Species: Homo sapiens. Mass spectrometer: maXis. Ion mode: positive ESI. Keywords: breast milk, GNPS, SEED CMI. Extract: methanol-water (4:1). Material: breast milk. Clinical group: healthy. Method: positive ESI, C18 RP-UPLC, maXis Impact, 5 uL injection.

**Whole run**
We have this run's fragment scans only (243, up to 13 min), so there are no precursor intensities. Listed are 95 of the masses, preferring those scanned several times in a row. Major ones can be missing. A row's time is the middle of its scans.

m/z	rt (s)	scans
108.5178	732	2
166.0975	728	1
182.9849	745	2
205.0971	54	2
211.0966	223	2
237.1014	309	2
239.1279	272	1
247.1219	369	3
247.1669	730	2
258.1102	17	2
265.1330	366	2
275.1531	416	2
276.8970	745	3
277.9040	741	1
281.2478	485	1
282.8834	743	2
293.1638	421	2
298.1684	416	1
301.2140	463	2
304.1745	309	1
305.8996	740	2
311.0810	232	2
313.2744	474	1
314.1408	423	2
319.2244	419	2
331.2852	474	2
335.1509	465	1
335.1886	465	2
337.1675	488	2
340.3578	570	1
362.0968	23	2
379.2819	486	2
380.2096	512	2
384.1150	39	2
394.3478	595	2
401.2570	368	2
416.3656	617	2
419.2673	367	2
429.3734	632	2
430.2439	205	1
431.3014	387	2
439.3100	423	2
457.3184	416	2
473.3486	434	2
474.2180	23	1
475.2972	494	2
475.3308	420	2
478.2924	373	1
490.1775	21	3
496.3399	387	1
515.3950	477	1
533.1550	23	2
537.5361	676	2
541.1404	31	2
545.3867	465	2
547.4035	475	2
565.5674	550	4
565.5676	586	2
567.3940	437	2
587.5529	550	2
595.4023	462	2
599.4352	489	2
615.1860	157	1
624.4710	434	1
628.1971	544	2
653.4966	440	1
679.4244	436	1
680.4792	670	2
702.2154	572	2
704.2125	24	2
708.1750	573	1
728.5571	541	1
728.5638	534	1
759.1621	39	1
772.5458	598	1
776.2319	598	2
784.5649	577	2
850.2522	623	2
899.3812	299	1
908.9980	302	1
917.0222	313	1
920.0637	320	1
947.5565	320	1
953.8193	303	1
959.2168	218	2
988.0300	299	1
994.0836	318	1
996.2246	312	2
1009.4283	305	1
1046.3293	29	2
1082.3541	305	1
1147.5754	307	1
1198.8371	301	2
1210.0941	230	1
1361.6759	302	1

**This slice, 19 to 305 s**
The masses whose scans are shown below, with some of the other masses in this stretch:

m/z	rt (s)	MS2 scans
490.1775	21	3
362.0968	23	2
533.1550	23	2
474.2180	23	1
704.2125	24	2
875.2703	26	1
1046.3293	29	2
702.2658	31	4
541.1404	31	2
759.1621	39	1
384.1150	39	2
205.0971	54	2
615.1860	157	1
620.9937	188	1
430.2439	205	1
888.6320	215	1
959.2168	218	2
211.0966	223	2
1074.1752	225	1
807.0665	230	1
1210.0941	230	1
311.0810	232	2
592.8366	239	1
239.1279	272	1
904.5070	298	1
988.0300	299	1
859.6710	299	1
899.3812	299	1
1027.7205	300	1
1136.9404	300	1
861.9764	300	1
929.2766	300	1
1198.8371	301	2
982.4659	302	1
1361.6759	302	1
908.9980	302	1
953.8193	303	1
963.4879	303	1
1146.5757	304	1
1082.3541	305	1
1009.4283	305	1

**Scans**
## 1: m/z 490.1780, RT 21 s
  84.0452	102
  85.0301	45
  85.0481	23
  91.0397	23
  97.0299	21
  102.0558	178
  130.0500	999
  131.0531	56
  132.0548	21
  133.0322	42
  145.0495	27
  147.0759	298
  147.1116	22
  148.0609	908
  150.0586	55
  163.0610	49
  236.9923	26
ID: Probably not a sample metabolite as such: magnesium adduct ion, MgC17H30N4O11+. (p = 0.56)

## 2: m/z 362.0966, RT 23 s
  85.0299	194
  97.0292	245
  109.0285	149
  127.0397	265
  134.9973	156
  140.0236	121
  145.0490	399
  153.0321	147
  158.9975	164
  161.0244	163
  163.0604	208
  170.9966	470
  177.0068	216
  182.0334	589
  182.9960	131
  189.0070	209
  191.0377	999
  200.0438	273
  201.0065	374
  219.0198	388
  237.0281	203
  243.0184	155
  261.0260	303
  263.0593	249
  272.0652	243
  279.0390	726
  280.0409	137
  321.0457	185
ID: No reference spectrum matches. No formula scored well. Neutral losses: C6H10O5 to 200.0438, C6H12O6 to 182.0334. Fragments with one fitting formula: 127.0397 C6H7O3+, 109.0285 C6H5O2+, 97.0292 C5H5O2+.

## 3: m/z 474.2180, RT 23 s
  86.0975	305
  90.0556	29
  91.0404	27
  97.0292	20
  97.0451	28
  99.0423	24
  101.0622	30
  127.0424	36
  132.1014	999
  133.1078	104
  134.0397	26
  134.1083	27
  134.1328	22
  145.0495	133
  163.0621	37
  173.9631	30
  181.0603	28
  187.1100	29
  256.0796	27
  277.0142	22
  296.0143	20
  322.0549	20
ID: Ion formula probably C18H36NO13+. Another ion of the same compound would help confirm this. (p = 0.73).
Assigned peaks: 86.0975 = C5H12N+; 132.1014 = C6H14NO2+; 145.0495 = C6H9O4+

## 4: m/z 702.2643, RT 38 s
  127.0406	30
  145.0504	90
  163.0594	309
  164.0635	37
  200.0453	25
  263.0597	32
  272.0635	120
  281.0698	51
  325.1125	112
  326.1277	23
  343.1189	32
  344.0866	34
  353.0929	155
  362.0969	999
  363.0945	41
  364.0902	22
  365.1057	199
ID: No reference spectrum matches. No formula scored well.

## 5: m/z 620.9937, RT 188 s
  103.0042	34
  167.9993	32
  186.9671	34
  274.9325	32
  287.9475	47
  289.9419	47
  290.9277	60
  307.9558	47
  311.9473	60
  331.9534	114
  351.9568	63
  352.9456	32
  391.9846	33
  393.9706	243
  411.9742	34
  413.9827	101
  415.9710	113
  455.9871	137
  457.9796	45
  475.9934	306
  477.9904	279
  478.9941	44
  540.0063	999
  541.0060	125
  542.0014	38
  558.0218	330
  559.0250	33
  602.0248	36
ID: Reads as inorganic or metal-containing ion. (p = 0.80)

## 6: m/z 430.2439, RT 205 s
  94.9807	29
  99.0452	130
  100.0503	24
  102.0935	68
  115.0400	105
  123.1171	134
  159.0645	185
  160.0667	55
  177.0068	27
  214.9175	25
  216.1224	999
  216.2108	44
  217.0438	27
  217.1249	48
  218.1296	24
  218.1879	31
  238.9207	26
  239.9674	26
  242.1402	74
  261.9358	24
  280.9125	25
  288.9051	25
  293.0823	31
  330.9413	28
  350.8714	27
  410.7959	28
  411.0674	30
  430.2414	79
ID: Ion formula probably C21H36NO8+. This scan alone may not settle the call. (p = 0.69).
Assigned peaks: 115.0400 = C5H7O3+; 123.1171 = C9H15+; 159.0645 = C7H11O4+; 216.1224 = C10H18NO4+; 430.2414 = C21H36NO8+ precursor

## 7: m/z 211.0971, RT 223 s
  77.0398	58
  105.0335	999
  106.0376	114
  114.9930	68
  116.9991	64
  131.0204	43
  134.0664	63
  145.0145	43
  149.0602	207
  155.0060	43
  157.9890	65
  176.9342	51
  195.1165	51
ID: [M+H]+ of C11H14O4, probably 2-(2-Hydroxyethoxy)ethyl benzoate, O=C(OCCOCCO)c1ccccc1. (p = 0.70). Likely class: Benzene and substituted derivatives. This scan alone may not settle the call.
Assigned peaks: 105.0335 = C7H5O+ benzoyl; 149.0602 = C9H9O2+ (*CCOC(=O)c1ccccc1)
Candidates for C11H14O4 [M+H]+, with the chance of each: 2-(2-Hydroxyethoxy)ethyl benzoate, O=C(OCCOCCO)c1ccccc1, p=70%; something else, p=30%

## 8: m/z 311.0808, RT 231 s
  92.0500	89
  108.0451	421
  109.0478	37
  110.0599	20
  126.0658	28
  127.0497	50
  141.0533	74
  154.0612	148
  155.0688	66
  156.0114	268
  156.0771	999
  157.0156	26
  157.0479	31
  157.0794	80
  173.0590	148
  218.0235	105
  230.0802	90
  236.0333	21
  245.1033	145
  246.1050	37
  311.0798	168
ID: [M+H]+ of C12H14N4O4S, probably Sulfadimethoxine, COc1cc(NS(=O)(=O)c2ccc(N)cc2)nc(OC)n1. (p = 0.79). Likely class: Benzene and substituted derivatives.
Assigned peaks: 92.0500 = C6H6N+ (*c1ccc(N)cc1); 108.0451 = C6H6NO+; 127.0497 = C5H7N2O2+; 154.0612 = C6H8N3O2+ (*Nc1cc(OC)nc(OC)n1); 156.0114 = C6H6NO2S+ (*S(=O)(=O)c1ccc(N)cc1); 156.0771 = C6H10N3O2+ (*Nc1cc(OC)nc(OC)n1); 218.0235 = C6H8N3O4S+ (*S(=O)(=O)Nc1cc(OC)nc(OC)n1); 245.1033 = C12H13N4O2+; 311.0798 = C12H15N4O4S+ precursor
Candidates for C12H14N4O4S [M+H]+, with the chance of each: Sulfadimethoxine, COc1cc(NS(=O)(=O)c2ccc(N)cc2)nc(OC)n1, p=79%; sulphamoprine, COc1cc(OC)nc(NS(=O)(=O)c2ccc(N)cc2)n1, p=9%; Sulfadoxine, COc1ncnc(NS(=O)(=O)c2ccc(N)cc2)c1OC, p=5%; something else, p=7%

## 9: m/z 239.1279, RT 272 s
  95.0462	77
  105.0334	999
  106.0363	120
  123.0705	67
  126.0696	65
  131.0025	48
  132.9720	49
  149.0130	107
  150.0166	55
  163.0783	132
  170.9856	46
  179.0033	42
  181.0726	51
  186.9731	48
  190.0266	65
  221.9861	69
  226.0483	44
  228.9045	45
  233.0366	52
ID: C13H19O4+; most likely C13H18O4 as [M+H]+. No structure assigned. (p = 0.75). Likely class: Benzene and substituted derivatives. This scan alone may not settle the call.
Assigned peaks: 105.0334 = C7H5O+
Candidates for C13H18O4 [M+H]+, with the chance of each: 1-(2-hydroxypropoxy)propan-2-yl benzoate, CC(O)COCC(C)OC(=O)c1ccccc1, p=6%; 2-(2-hydroxypropoxy)propyl benzoate, CC(O)COC(C)COC(=O)c1ccccc1, p=5%; 3-(3-hydroxypropoxy)propyl benzoate, O=C(OCCCOCCCO)c1ccccc1, p=4%; something else, p=85%

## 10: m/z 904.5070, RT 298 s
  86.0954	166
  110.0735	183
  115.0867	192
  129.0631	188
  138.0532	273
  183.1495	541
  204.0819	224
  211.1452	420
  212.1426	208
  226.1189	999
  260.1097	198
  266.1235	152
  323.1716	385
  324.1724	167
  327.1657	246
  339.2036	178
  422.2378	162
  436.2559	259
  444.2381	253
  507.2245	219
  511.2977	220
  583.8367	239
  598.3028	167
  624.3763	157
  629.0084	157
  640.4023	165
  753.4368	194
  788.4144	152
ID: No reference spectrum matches. No formula scored well. Fragments with one fitting formula: 115.0867 C5H11N2O+.

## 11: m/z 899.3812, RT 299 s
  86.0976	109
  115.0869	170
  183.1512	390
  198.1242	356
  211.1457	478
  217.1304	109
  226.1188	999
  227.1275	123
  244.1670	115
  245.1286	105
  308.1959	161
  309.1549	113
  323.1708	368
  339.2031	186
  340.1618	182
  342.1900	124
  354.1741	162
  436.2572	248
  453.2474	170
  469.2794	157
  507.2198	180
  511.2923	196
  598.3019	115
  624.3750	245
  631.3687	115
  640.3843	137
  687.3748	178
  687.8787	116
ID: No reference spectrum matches. No formula scored well. Fragments with one fitting formula: 115.0869 C5H11N2O+.

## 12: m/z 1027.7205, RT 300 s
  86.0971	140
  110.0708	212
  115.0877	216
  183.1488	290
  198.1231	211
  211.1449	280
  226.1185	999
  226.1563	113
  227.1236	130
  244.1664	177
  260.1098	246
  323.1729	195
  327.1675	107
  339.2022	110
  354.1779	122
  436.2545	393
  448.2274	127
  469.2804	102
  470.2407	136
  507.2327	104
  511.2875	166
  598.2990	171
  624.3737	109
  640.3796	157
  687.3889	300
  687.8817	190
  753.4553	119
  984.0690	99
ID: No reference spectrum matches. No formula scored well. Fragments with one fitting formula: 110.0708 C5H8N3+, 86.0971 C5H12N+.

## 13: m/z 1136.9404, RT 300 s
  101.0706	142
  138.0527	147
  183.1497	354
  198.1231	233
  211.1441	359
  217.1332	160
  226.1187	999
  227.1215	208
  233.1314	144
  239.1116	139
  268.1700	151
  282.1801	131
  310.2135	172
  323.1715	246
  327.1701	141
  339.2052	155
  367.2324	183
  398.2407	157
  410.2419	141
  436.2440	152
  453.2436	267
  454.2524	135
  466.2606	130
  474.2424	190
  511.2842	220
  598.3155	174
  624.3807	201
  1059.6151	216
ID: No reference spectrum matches. No formula scored well. Fragments with one fitting formula: 101.0706 C4H9N2O+.

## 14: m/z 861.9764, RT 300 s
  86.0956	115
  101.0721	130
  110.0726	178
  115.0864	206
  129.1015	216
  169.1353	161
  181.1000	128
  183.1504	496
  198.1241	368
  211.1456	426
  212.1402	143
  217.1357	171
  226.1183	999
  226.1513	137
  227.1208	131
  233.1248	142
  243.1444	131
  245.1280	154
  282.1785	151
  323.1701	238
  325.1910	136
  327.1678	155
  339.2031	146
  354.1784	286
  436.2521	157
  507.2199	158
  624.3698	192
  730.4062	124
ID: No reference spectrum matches. No formula scored well. Fragments with one fitting formula: 115.0864 C5H11N2O+, 86.0956 C5H12N+.

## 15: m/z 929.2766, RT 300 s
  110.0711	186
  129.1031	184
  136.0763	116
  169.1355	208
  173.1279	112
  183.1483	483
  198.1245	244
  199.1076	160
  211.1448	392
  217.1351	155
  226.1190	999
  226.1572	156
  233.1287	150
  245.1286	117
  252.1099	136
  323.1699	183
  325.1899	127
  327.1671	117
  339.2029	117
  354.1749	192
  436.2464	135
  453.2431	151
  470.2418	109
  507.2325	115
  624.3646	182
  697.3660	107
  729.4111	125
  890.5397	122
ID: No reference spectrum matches. No formula scored well. Fragments with one fitting formula: 136.0763 C8H10NO+, 129.1031 C6H13N2O+, 110.0711 C5H8N3+.

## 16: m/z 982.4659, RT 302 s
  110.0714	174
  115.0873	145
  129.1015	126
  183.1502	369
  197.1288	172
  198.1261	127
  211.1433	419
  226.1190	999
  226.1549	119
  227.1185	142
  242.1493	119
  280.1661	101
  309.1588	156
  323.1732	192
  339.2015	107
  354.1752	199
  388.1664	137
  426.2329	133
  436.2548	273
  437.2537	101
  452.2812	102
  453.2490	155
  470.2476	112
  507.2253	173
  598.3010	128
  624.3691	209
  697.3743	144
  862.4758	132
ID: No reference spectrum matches. No formula scored well. Fragments with one fitting formula: 115.0873 C5H11N2O+.

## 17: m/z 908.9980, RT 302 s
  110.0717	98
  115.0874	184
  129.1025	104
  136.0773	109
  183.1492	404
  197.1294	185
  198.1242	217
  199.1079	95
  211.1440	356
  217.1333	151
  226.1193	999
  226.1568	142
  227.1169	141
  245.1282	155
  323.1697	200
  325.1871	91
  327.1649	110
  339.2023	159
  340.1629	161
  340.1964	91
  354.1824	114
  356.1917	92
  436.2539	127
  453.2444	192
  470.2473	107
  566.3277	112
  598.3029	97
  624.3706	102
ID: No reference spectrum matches. No formula scored well. Fragments with one fitting formula: 129.1025 C6H13N2O+, 115.0874 C5H11N2O+.

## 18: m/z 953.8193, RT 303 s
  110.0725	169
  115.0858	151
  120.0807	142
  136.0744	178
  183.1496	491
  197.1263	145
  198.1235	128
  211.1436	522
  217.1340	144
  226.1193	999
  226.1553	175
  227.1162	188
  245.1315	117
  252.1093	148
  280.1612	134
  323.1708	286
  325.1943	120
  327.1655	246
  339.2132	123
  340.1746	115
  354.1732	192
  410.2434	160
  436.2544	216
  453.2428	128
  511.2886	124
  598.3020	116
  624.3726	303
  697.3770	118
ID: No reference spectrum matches. No formula scored well. Fragments with one fitting formula: 120.0807 C8H10N+, 115.0858 C5H11N2O+.

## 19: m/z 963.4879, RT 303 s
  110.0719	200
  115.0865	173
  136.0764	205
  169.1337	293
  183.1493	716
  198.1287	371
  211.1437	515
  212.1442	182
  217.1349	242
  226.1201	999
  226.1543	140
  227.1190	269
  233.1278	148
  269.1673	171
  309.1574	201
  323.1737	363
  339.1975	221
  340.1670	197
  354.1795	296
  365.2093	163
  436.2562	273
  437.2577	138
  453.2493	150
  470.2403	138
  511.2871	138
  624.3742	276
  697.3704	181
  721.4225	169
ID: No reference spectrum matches. No formula scored well. Fragments with one fitting formula: 169.1337 C9H17N2O+, 136.0764 C8H10NO+, 115.0865 C5H11N2O+.

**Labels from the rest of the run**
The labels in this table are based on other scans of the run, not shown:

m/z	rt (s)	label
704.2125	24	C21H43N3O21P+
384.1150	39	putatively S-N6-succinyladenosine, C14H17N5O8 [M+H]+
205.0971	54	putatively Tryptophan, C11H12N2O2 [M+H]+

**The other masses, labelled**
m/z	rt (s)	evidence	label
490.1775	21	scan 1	probably a magnesium adduct ion
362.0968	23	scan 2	unknown
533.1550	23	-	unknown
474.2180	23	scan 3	tentatively C18H36NO13+
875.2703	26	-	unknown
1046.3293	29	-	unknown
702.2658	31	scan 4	unknown
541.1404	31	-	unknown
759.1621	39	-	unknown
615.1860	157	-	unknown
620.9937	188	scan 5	probably an inorganic or metal-containing ion
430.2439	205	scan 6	tentatively C21H36NO8+
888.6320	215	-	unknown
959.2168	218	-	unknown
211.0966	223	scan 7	likely 2-(2-Hydroxyethoxy)ethyl benzoate, C11H14O4 [M+H]+, usually a lab contaminant
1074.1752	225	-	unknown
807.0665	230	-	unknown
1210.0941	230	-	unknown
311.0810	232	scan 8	likely Sulfadimethoxine, C12H14N4O4S [M+H]+, often an added standard
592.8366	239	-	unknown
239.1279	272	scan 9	probably C13H18O4 [M+H]+
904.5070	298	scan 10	unknown
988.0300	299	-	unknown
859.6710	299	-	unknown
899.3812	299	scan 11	unknown
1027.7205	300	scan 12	unknown
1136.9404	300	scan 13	unknown
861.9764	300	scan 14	unknown
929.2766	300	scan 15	unknown
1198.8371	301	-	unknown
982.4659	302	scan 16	unknown
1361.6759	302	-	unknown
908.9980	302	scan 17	unknown
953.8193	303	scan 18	unknown
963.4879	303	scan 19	unknown
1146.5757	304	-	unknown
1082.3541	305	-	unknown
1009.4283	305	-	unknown